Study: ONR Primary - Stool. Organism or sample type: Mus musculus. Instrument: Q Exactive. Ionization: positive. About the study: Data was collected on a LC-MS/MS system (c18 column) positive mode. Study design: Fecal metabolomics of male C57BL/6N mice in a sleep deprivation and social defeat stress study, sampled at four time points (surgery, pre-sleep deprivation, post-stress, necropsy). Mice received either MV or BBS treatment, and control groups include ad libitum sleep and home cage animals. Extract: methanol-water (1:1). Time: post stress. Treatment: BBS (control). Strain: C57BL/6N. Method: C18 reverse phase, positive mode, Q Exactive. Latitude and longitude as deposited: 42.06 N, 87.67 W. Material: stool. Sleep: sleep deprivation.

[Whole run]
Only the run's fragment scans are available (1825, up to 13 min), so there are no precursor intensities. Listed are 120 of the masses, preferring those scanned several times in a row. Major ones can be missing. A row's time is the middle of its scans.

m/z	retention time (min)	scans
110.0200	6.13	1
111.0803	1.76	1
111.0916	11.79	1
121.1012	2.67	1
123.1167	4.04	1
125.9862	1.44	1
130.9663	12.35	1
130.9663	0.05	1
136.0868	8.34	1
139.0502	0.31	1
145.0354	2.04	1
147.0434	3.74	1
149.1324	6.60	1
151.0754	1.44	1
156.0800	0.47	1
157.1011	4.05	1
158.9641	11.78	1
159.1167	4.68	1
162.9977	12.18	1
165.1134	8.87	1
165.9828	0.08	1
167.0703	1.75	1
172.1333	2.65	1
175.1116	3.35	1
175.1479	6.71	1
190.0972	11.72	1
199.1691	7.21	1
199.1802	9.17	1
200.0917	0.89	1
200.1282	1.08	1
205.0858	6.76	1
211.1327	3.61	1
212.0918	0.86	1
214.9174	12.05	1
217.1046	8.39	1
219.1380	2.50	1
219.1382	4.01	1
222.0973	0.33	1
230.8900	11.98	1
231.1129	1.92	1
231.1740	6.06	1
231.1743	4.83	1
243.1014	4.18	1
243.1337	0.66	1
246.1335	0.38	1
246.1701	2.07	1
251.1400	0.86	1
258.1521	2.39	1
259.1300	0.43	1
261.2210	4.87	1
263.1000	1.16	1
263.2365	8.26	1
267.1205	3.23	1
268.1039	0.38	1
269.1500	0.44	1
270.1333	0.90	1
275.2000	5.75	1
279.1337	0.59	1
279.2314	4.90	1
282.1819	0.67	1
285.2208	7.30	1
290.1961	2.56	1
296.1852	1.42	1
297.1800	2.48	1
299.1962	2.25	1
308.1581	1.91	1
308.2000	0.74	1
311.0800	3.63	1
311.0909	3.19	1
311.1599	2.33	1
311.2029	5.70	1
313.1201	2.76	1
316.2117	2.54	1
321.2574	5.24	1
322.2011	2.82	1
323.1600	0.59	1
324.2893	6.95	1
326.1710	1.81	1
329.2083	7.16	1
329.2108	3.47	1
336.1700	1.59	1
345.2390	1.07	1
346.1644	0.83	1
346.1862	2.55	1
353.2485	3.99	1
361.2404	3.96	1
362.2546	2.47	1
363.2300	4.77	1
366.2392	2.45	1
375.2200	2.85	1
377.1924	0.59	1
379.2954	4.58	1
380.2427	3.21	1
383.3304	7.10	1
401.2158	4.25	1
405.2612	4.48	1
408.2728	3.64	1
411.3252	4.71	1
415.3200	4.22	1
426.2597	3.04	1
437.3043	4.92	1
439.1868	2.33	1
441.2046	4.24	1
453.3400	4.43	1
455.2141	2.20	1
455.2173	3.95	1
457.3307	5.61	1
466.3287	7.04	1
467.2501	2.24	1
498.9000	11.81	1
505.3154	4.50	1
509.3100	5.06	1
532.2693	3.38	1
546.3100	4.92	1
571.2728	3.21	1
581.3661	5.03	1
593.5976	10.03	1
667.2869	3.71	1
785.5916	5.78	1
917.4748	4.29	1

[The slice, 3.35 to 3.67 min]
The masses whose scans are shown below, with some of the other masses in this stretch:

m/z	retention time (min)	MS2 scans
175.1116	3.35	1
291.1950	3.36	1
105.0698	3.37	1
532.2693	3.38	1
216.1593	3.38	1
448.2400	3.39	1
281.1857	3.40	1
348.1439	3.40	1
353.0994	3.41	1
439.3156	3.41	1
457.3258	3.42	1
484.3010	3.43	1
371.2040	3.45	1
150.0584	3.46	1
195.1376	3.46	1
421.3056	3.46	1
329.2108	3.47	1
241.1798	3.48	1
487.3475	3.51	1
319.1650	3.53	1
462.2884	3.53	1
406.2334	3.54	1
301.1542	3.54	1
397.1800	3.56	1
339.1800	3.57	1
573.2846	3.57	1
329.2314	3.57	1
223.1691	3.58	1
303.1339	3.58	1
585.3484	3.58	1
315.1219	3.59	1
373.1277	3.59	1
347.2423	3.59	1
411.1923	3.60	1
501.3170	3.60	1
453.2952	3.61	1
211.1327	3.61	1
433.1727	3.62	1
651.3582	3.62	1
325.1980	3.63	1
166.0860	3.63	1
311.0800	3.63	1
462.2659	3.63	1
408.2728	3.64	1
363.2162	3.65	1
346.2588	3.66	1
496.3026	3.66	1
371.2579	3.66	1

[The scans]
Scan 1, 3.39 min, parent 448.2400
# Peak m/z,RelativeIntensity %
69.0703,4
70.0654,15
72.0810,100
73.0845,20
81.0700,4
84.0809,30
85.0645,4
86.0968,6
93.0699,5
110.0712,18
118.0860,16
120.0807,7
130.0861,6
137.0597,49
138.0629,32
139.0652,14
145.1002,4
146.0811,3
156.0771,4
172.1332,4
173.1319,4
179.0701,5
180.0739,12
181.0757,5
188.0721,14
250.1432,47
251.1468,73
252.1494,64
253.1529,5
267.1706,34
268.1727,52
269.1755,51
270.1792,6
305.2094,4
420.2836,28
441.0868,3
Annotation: Fragments with one fitting formula: 130.0861 C6H12NO2+, 120.0807 C8H10N+, 118.0860 C5H12NO2+, 110.0712 C5H8N3+, 86.0968 C5H12N+, 84.0809 C5H10N+, 72.0810 C4H10N+, 70.0654 C4H8N+. Possible markers: 110.0712 (histidine immonium), 84.0809 (lysine or pipecolate immonium). Formula: undetermined. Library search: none.

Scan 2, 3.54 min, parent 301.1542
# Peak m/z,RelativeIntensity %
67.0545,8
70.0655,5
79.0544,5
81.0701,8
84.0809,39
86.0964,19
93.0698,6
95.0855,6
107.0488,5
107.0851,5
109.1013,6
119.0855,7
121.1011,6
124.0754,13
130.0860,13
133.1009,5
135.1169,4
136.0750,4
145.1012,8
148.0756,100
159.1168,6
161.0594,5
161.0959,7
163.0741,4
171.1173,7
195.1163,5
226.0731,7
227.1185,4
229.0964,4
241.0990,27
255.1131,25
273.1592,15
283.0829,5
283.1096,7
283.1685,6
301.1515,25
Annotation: Best ion formula, uncertain: C17H21N2O3+. Estimated probability 0.59.
Fragment ions:
m/z 67.0545 C5H7+
m/z 70.0655 C4H8N+
m/z 79.0544 C6H7+
m/z 81.0701 C6H9+
m/z 84.0809 C5H10N+
m/z 86.0964 C5H12N+
m/z 93.0698 C7H9+
m/z 95.0855 C7H11+
m/z 107.0488 C7H7O+ (C10H14N2O2 lost)
m/z 107.0851 C8H11+ (C9H10N2O3 lost)
m/z 109.1013 C8H13+ (C9H8N2O3 lost)
m/z 119.0855 C9H11+ (C8H10N2O3 lost)
m/z 121.1011 C9H13+ (C8H8N2O3 lost)
m/z 124.0754 C7H10NO+ (C10H11NO2 lost)
m/z 130.0860 C6H12NO2+ (C11H9NO lost)
m/z 133.1009 C10H13+ (C7H8N2O3 lost)
m/z 135.1169 C10H15+ (C7H6N2O3 lost)
m/z 136.0750 C8H10NO+ (C9H11NO2 lost)
m/z 145.1012 C11H13+ (C6H8N2O3 lost)
m/z 148.0756 C9H10NO+ (C8H11NO2 lost)
m/z 159.1168 C12H15+ (C5H6N2O3 lost)
m/z 161.0594 C10H9O2+ (C7H12N2O lost)
m/z 161.0959 C11H13O+ (C6H8N2O2 lost)
m/z 171.1173 C13H15+ (C4H6N2O3 lost)
m/z 195.1163 C15H15+ (C2H6N2O3 lost)
m/z 227.1185 C14H15N2O+ (C3H6O2 lost)
m/z 229.0964 C13H13N2O2+ (C4H8O lost)
m/z 255.1131 C15H15N2O2+ (C2H6O lost)
m/z 273.1592 C16H21N2O2+ (CO lost)
m/z 301.1515 C17H21N2O3+ (precursor)

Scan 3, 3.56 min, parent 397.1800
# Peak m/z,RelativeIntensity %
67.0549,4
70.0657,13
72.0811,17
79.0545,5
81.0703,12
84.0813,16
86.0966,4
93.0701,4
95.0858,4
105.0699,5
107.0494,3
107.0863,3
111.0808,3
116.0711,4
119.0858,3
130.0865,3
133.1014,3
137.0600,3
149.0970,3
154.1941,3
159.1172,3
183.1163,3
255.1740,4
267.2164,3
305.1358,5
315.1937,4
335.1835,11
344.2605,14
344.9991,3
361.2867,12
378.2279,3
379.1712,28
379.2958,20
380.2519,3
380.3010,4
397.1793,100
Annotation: Fragments with one fitting formula: 159.1172 C12H15+, 137.0600 C8H9O2+, 133.1014 C10H13+, 130.0865 C6H12NO2+, 119.0858 C9H11+, 116.0711 C5H10NO2+, 111.0808 C7H11O+, 107.0494 C7H7O+, 105.0699 C8H9+, 95.0858 C7H11+, 93.0701 C7H9+, 86.0966 C5H12N+, 84.0813 C5H10N+, 81.0703 C6H9+, 79.0545 C6H7+, 72.0811 C4H10N+, 70.0657 C4H8N+, 67.0549 C5H7+. Possible markers: 86.0966 (leucine or isoleucine immonium), 84.0813 (lysine or pipecolate immonium), 70.0657 (proline immonium). Formula: undetermined. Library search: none.

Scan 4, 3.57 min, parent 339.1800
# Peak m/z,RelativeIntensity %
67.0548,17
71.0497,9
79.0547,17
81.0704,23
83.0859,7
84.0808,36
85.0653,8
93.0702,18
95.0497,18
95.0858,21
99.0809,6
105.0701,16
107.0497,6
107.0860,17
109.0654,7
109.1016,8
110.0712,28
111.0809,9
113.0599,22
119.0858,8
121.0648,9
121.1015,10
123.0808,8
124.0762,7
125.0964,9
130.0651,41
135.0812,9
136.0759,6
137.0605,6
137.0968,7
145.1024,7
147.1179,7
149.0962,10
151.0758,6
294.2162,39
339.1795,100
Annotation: Fragments with one fitting formula: 151.0758 C9H11O2+, 149.0962 C10H13O+, 137.0968 C9H13O+, 136.0759 C8H10NO+, 135.0812 C9H11O+, 130.0651 C9H8N+, 125.0964 C8H13O+, 124.0762 C7H10NO+, 123.0808 C8H11O+, 121.1015 C9H13+, 121.0648 C8H9O+, 119.0858 C9H11+, 113.0599 C6H9O2+, 111.0809 C7H11O+, 110.0712 C5H8N3+, 109.1016 C8H13+, 109.0654 C7H9O+, 107.0860 C8H11+, 107.0497 C7H7O+, 105.0701 C8H9+, 99.0809 C6H11O+, 95.0858 C7H11+, 95.0497 C6H7O+, 93.0702 C7H9+, 85.0653 C5H9O+, 84.0808 C5H10N+, 83.0859 C6H11+, 81.0704 C6H9+, 79.0547 C6H7+, 71.0497 C4H7O+, 67.0548 C5H7+. Possible markers: 136.0759 (tyrosine immonium), 130.0651 (indole methylene), 110.0712 (histidine immonium). Formula: undetermined. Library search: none.

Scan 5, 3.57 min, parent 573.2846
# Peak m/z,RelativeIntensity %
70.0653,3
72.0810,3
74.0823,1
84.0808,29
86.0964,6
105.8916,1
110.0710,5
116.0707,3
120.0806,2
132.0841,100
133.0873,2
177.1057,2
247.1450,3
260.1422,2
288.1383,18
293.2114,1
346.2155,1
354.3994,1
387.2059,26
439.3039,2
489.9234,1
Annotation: Fragments with one fitting formula: 110.0710 C5H8N3+, 86.0964 C5H12N+, 84.0808 C5H10N+. Possible markers: 84.0808 (lysine or pipecolate immonium). Formula: undetermined. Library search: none.

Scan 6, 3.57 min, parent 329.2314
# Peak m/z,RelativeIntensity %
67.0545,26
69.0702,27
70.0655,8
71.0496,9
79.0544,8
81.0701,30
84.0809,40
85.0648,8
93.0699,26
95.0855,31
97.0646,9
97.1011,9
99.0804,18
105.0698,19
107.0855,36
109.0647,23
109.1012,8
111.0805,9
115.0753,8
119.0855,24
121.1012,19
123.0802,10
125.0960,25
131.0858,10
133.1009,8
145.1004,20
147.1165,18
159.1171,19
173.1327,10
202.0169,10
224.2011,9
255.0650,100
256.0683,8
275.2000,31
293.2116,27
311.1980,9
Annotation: Mass differences fit 2 H2O to 293.2116, 3 H2O to 275.2000. Fragments with one fitting formula: 173.1327 C13H17+, 159.1171 C12H15+, 147.1165 C11H15+, 133.1009 C10H13+, 131.0858 C10H11+, 125.0960 C8H13O+, 121.1012 C9H13+, 119.0855 C9H11+, 115.0753 C6H11O2+, 111.0805 C7H11O+, 109.1012 C8H13+, 109.0647 C7H9O+, 107.0855 C8H11+, 105.0698 C8H9+, 99.0804 C6H11O+, 97.1011 C7H13+, 97.0646 C6H9O+, 95.0855 C7H11+, 93.0699 C7H9+, 85.0648 C5H9O+, 84.0809 C5H10N+, 81.0701 C6H9+, 79.0544 C6H7+, 71.0496 C4H7O+, 70.0655 C4H8N+, 69.0702 C5H9+, 67.0545 C5H7+. Possible markers: 84.0809 (lysine or pipecolate immonium). Formula: undetermined. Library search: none.

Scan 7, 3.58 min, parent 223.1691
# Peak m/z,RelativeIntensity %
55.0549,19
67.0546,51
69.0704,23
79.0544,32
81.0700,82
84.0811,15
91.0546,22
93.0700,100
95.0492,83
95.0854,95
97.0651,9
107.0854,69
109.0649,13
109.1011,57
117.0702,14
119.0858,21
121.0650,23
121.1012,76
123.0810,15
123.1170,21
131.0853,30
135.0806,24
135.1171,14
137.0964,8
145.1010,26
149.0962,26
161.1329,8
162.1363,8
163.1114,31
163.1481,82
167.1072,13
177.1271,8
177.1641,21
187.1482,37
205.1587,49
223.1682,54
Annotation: Mass differences fit H2O to 205.1587, 2 H2O to 187.1482, CH2O2 to 177.1641, C2H4O2 to 163.1481. Fragments with one fitting formula: 167.1072 C10H15O2+, 163.1481 C12H19+, 161.1329 C12H17+, 149.0962 C10H13O+, 137.0964 C9H13O+, 135.1171 C10H15+, 135.0806 C9H11O+, 123.1170 C9H15+, 123.0810 C8H11O+, 121.1012 C9H13+, 121.0650 C8H9O+, 119.0858 C9H11+, 109.1011 C8H13+, 109.0649 C7H9O+, 107.0854 C8H11+, 97.0651 C6H9O+, 95.0854 C7H11+, 95.0492 C6H7O+, 93.0700 C7H9+, 91.0546 C7H7+, 81.0700 C6H9+, 79.0544 C6H7+, 69.0704 C5H9+, 67.0546 C5H7+, 55.0549 C4H7+. Possible markers: 91.0546 (benzyl or tropylium). Formula: undetermined. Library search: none.

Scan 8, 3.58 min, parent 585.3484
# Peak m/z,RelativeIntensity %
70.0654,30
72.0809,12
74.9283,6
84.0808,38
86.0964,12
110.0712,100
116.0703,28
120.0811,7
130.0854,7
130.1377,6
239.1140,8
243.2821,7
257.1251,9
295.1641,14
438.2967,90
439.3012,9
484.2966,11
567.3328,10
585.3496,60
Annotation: Fragments with one fitting formula: 120.0811 C8H10N+, 116.0703 C5H10NO2+, 110.0712 C5H8N3+, 86.0964 C5H12N+, 84.0808 C5H10N+, 72.0809 C4H10N+, 70.0654 C4H8N+. Possible markers: 110.0712 (histidine immonium), 84.0808 (lysine or pipecolate immonium), 70.0654 (proline immonium). Tentative formulas, best first: C28H49N4O9+ 0.18. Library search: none.

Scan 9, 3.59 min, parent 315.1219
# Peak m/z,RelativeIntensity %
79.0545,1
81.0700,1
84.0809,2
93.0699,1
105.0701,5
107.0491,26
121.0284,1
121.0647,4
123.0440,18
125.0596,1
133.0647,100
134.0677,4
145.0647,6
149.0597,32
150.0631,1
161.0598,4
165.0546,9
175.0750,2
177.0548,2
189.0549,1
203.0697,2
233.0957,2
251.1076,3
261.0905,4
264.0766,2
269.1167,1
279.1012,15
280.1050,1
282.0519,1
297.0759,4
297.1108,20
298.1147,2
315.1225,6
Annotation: C18H19O5+; most likely C18H18O5 as [M+H]+. No structure assigned. Estimated probability 0.99. Class: Furanoid lignans.
Fragment ions:
m/z 105.0701 C8H9+
m/z 107.0491 C7H7O+
m/z 123.0440 C7H7O2+ (C11H12O3 lost)
m/z 133.0647 C9H9O+ (C9H10O4 lost)
m/z 145.0647 C10H9O+ (C8H10O4 lost)
m/z 149.0597 C9H9O2+ (C9H10O3 lost)
m/z 165.0546 C9H9O3+ (C9H10O2 lost)
m/z 279.1012 C18H15O3+ (2 H2O lost)
m/z 297.1108 C18H17O4+ (H2O lost)
m/z 315.1225 C18H19O5+ (precursor)
Chance of each structure for C18H18O5 [M+H]+:
5-Hydroxyenterolactone, O=C1OCC(Cc2cccc(O)c2)C1Cc1cc(O)cc(O)c1 (26%)
4'-Hydroxyenterolactone, O=C1OCC(Cc2ccc(O)c(O)c2)C1Cc1cccc(O)c1 (10%)
4-Hydroxyenterolactone, O=C1OCC(Cc2cccc(O)c2)C1Cc1ccc(O)c(O)c1 (8%)
6'-Hydroxyenterolactone, O=C1OCC(Cc2cc(O)ccc2O)C1Cc1cccc(O)c1 (4%)
6-Hydroxyenterolactone, O=C1OCC(Cc2cccc(O)c2)C1Cc1cc(O)ccc1O (4%)
not listed (48%)

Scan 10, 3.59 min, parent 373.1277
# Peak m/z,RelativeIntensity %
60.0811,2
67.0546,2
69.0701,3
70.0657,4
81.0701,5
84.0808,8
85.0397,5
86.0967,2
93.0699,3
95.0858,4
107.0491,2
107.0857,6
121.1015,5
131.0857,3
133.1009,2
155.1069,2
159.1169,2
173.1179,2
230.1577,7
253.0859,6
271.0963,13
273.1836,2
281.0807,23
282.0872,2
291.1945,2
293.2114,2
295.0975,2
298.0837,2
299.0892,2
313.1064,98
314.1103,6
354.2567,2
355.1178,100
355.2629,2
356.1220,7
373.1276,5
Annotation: C20H21O7+; most likely C20H20O7 as [M+H]+. No structure assigned. Estimated probability 0.85.
Fragment ions:
m/z 81.0701 C6H9+
m/z 95.0858 C7H11+
m/z 107.0857 C8H11+
m/z 121.1015 C9H13+
m/z 253.0859 C16H13O3+ (C4H8O4 lost)
m/z 271.0963 C16H15O4+ (C4H6O3 lost)
m/z 281.0807 C17H13O4+ (C3H8O3 lost)
m/z 313.1064 C18H17O5+ (C2H4O2 lost)
m/z 355.1178 C20H19O6+ (H2O lost)
m/z 373.1276 C20H21O7+ (precursor)

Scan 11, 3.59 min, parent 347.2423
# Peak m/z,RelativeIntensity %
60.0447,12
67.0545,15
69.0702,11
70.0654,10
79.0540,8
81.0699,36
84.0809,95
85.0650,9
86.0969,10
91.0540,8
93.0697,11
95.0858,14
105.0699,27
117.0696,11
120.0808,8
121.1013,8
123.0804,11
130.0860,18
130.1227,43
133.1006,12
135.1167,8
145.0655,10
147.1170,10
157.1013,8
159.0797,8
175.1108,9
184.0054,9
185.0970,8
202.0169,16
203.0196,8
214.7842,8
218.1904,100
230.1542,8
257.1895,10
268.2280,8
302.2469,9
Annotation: Fragments with one fitting formula: 157.1013 C12H13+, 147.1170 C11H15+, 135.1167 C10H15+, 133.1006 C10H13+, 130.1227 C7H16NO+, 123.0804 C8H11O+, 121.1013 C9H13+, 120.0808 C8H10N+, 117.0696 C9H9+, 105.0699 C8H9+, 95.0858 C7H11+, 93.0697 C7H9+, 91.0540 C7H7+, 86.0969 C5H12N+, 85.0650 C5H9O+, 84.0809 C5H10N+, 81.0699 C6H9+, 79.0540 C6H7+, 70.0654 C4H8N+, 69.0702 C5H9+, 67.0545 C5H7+, 60.0447 C2H6NO+. Possible markers: 84.0809 (lysine or pipecolate immonium). Formula: undetermined. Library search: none.

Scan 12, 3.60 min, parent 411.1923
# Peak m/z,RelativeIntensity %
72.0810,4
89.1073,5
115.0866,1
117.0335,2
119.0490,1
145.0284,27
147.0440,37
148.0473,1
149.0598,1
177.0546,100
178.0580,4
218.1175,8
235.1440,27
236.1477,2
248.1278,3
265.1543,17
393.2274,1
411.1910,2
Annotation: Likely COc1cc(C=CC(=O)NCCCCNC(=O)C=Cc2ccc(O)cc2)ccc1O (C23H26N2O5, [M+H]+). Estimated probability 0.73.
Fragment ions:
m/z 72.0810 C4H10N+
m/z 89.1073 C4H13N2+
m/z 145.0284 C9H5O2+
m/z 147.0440 C9H7O2+ coumaroyl acylium
m/z 177.0546 C10H9O3+ feruloyl acylium
m/z 218.1175 C13H16NO2+ (*CCCCNC(=O)C=Cc1ccc(O)cc1)
m/z 235.1440 C13H19N2O2+ (*NCCCCNC(=O)C=Cc1ccc(O)cc1)
m/z 265.1543 C14H21N2O3+ (C9H6O2 lost)
m/z 411.1910 C23H27N2O5+ (precursor)
Chance of each structure for C23H26N2O5 [M+H]+:
COc1cc(C=CC(=O)NCCCCNC(=O)C=Cc2ccc(O)cc2)ccc1O (73%)
Coumaroyl feruloylputrescine, COc1cc(C=CC(=O)N(CCCCN)C(=O)C=Cc2ccc(O)cc2)ccc1O (4%)
not listed (23%)

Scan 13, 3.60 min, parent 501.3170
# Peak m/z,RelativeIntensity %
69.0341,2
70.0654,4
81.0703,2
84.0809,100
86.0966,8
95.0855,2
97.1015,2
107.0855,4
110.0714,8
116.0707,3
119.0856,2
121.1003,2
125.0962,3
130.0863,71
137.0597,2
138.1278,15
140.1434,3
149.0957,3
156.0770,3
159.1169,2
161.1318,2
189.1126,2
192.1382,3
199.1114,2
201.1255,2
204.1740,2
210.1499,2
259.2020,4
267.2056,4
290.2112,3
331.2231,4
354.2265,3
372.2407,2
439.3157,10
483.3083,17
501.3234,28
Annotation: Mass differences fit H2O to 483.3083. Tentative formulas, best first: C25H45N2O8+ 0.83; C26H41N6O4+ 0.11. Top candidate: [M+H]+ of C25H44N2O8. Assuming C25H45N2O8+: assigned ions: 483.3083 C25H43N2O7+, 439.3157 C24H43N2O5+, 138.1278 C9H16N+, 130.0863 C6H12NO2+, 86.0966 C5H12N+, 84.0809 C5H10N+. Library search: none.

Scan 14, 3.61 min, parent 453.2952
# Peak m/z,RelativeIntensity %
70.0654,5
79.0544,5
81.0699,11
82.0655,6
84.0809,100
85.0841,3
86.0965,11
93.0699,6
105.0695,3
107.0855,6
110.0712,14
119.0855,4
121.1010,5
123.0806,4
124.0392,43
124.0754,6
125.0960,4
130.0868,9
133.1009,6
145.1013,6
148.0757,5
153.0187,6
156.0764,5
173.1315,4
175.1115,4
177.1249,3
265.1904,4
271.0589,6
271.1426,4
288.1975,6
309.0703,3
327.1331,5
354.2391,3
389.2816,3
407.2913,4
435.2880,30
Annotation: Best ion formula, uncertain: C24H41N2O6+. A better scan would help confirm this. Estimated probability 0.71.
Fragment ions:
m/z 70.0654 C4H8N+
m/z 79.0544 C6H7+
m/z 81.0699 C6H9+
m/z 82.0655 C5H8N+
m/z 84.0809 C5H10N+
m/z 86.0965 C5H12N+
m/z 93.0699 C7H9+
m/z 107.0855 C8H11+
m/z 119.0855 C9H11+
m/z 121.1010 C9H13+
m/z 124.0392 C6H6NO2+
m/z 124.0754 C7H10NO+
m/z 130.0868 C6H12NO2+
m/z 133.1009 C10H13+
m/z 145.1013 C11H13+
m/z 148.0757 C9H10NO+
m/z 153.0187 C7H5O4+

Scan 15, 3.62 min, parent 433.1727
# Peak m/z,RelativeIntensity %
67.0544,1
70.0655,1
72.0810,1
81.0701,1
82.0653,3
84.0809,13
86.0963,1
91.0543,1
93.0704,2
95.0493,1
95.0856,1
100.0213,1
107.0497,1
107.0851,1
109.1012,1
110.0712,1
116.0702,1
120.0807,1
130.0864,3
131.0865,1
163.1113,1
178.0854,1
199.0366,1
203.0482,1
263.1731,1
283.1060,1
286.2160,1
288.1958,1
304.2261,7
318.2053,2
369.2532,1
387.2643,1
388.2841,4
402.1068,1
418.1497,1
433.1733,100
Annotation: Elutes with scan 12, and together they fit one molecule, C23H26N2O5, as [M+H]+ there and [M+Na]+ here. So this ion is probably C23H26N2NaO5+.
Fragment ions:
m/z 67.0544 C5H7+
m/z 70.0655 C4H8N+
m/z 72.0810 C4H10N+
m/z 81.0701 C6H9+
m/z 82.0653 C5H8N+
m/z 84.0809 C5H10N+
m/z 86.0963 C5H12N+
m/z 91.0543 C7H7+
m/z 93.0704 C7H9+
m/z 95.0856 C7H11+
m/z 107.0497 C7H7O+
m/z 107.0851 C8H11+
m/z 109.1012 C8H13+
m/z 116.0702 C5H10NO2+
m/z 120.0807 C8H10N+
m/z 130.0864 C6H12NO2+
m/z 163.1113 C11H15O+
m/z 178.0854 C10H12NO2+
m/z 199.0366 C10H8NaO3+
m/z 283.1060 C14H16N2NaO3+ (C9H10O2 lost)
m/z 433.1733 C23H26N2NaO5+ (precursor)

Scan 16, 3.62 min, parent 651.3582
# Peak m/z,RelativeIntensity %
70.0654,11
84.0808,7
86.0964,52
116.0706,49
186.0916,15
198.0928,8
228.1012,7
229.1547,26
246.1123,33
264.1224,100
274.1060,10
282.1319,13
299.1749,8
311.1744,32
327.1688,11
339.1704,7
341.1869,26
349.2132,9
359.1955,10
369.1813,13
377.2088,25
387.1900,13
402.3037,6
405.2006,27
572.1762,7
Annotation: C32H51N4O10+; most likely C32H50N4O10 as [M+H]+. No structure assigned. Estimated probability 0.86.
Fragment ions:
m/z 70.0654 C4H8N+
m/z 84.0808 C5H10N+
m/z 86.0964 C5H12N+
m/z 116.0706 C5H10NO2+
m/z 186.0916 C12H12NO+
m/z 228.1012 C14H14NO2+
m/z 229.1547 C11H21N2O3+
m/z 246.1123 C14H16NO3+
m/z 264.1224 C14H18NO4+
m/z 299.1749 C18H23N2O2+
m/z 311.1744 C19H23N2O2+
m/z 327.1688 C19H23N2O3+
m/z 339.1704 C20H23N2O3+
m/z 341.1869 C20H25N2O3+
m/z 349.2132 C19H29N2O4+
m/z 359.1955 C20H27N2O4+
m/z 369.1813 C21H25N2O4+
m/z 377.2088 C20H29N2O5+
m/z 387.1900 C21H27N2O5+
m/z 405.2006 C21H29N2O6+

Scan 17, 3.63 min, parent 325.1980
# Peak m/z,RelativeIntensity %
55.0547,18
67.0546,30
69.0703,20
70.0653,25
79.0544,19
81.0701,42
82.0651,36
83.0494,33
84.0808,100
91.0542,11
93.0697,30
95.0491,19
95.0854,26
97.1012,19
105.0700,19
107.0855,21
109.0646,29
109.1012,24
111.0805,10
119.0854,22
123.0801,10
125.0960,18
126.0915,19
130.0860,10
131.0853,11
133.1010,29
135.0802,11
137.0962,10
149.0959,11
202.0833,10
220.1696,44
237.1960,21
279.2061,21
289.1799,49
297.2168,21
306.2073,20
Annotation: Fragments with one fitting formula: 133.1010 C10H13+, 131.0853 C10H11+, 125.0960 C8H13O+, 119.0854 C9H11+, 111.0805 C7H11O+, 109.1012 C8H13+, 107.0855 C8H11+, 105.0700 C8H9+, 97.1012 C7H13+, 95.0854 C7H11+, 95.0491 C6H7O+, 93.0697 C7H9+, 91.0542 C7H7+, 84.0808 C5H10N+, 83.0494 C5H7O+, 82.0651 C5H8N+, 81.0701 C6H9+, 79.0544 C6H7+, 70.0653 C4H8N+, 69.0703 C5H9+, 67.0546 C5H7+, 55.0547 C4H7+. Possible markers: 84.0808 (lysine or pipecolate immonium), 70.0653 (proline immonium). Formula: undetermined. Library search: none.

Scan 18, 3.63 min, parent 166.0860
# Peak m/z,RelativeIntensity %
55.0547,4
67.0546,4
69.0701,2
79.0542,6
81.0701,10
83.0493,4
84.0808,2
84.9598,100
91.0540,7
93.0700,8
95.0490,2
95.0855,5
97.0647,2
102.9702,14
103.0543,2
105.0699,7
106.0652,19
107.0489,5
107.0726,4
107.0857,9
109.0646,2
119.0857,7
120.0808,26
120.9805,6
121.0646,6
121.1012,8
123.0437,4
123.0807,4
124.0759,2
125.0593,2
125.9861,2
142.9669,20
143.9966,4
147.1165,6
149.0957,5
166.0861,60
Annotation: C9H12NO2+; most likely C9H11NO2 as [M+H]+. No structure assigned. Some main peaks are unassigned, so the spectrum may be mixed.

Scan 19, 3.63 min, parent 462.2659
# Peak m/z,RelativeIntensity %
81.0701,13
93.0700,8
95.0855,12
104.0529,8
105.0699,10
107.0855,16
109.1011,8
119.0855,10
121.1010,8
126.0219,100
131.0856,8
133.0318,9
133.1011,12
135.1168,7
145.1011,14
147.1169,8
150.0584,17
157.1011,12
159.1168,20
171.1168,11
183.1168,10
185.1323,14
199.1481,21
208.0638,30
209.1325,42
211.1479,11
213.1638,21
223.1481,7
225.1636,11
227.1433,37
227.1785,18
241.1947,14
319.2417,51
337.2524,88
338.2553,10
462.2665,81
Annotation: Best ion formula, uncertain: C26H40NO4S+. Estimated probability 0.64.
Fragment ions:
m/z 81.0701 C6H9+
m/z 93.0700 C7H9+
m/z 95.0855 C7H11+
m/z 104.0529 C4H10NS+
m/z 105.0699 C8H9+
m/z 107.0855 C8H11+
m/z 109.1011 C8H13+
m/z 119.0855 C9H11+
m/z 121.1010 C9H13+
m/z 126.0219 C2H8NO3S+
m/z 131.0856 C10H11+
m/z 133.0318 C5H9O2S+
m/z 133.1011 C10H13+
m/z 135.1168 C10H15+
m/z 145.1011 C11H13+
m/z 147.1169 C11H15+
m/z 150.0584 C5H12NO2S+
m/z 157.1011 C12H13+
m/z 159.1168 C12H15+
m/z 171.1168 C13H15+
m/z 183.1168 C14H15+
m/z 185.1323 C14H17+
m/z 199.1481 C15H19+
m/z 208.0638 C7H14NO4S+
m/z 209.1325 C16H17+
m/z 211.1479 C16H19+
m/z 213.1638 C16H21+
m/z 223.1481 C17H19+
m/z 225.1636 C17H21+
m/z 227.1433 C16H19O+
m/z 227.1785 C17H23+
m/z 241.1947 C18H25+
m/z 319.2417 C24H31+
m/z 337.2524 C24H33O+ (C2H7NO3S lost)
m/z 462.2665 C26H40NO4S+ (precursor)

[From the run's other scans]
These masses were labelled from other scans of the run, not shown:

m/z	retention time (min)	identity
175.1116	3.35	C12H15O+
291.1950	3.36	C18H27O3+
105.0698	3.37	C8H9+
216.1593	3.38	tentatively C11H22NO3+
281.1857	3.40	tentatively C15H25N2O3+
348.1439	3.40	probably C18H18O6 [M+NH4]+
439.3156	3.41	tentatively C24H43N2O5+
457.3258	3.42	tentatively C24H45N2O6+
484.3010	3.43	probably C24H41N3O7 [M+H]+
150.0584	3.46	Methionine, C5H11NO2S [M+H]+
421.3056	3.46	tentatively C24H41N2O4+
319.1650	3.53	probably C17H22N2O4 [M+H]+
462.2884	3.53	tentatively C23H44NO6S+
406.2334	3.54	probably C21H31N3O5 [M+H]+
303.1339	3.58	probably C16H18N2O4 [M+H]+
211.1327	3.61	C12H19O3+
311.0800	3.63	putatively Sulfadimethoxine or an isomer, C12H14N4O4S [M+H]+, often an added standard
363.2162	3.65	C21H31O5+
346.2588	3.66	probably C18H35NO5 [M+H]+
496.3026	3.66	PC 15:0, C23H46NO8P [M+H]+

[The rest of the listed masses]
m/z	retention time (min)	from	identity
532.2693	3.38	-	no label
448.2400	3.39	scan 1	no label
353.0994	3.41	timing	probably [M+Na]+ of the molecule that gives 348.1439 (C18H18O6)
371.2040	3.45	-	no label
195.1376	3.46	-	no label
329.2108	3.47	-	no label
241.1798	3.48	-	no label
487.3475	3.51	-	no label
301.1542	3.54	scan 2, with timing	probably [M+H-H2O]+ of the molecule that gives 319.1650 (C17H22N2O4)
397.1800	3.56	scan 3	no label
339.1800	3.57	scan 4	no label
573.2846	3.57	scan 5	no label
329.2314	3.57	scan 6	no label
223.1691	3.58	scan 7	no label
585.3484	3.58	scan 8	no label
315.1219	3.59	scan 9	probably C18H18O5 [M+H]+
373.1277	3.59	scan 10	probably C20H20O7 [M+H]+
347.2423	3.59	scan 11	no label
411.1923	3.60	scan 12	likely COc1cc(C=CC(=O)NCCCCNC(=O)C=Cc2ccc(O)cc2)ccc1O, C23H26N2O5 [M+H]+
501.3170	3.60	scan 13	no label
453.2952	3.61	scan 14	tentatively C24H41N2O6+
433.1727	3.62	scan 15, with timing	probably [M+Na]+ of the molecule that gives 411.1923 (C23H26N2O5)
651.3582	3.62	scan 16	probably C32H50N4O10 [M+H]+
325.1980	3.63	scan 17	no label
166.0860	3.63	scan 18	probably C9H11NO2 [M+H]+ (the spectrum may be mixed)
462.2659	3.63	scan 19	tentatively C26H40NO4S+
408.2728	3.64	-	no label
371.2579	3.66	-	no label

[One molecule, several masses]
- At 3.40 min, 2 masses probably come from one molecule, C18H18O6: 348.1439 [M+NH4]+ and 353.0994 [M+Na]+.
- At 3.53 min, 2 masses probably come from one molecule, C17H22N2O4: 319.1650 [M+H]+ and 301.1542 [M+H-H2O]+.
- At 3.60 min, 2 masses probably come from one molecule, likely COc1cc(C=CC(=O)NCCCCNC(=O)C=Cc2ccc(O)cc2)ccc1O (C23H26N2O5): 411.1923 [M+H]+ and 433.1727 [M+Na]+.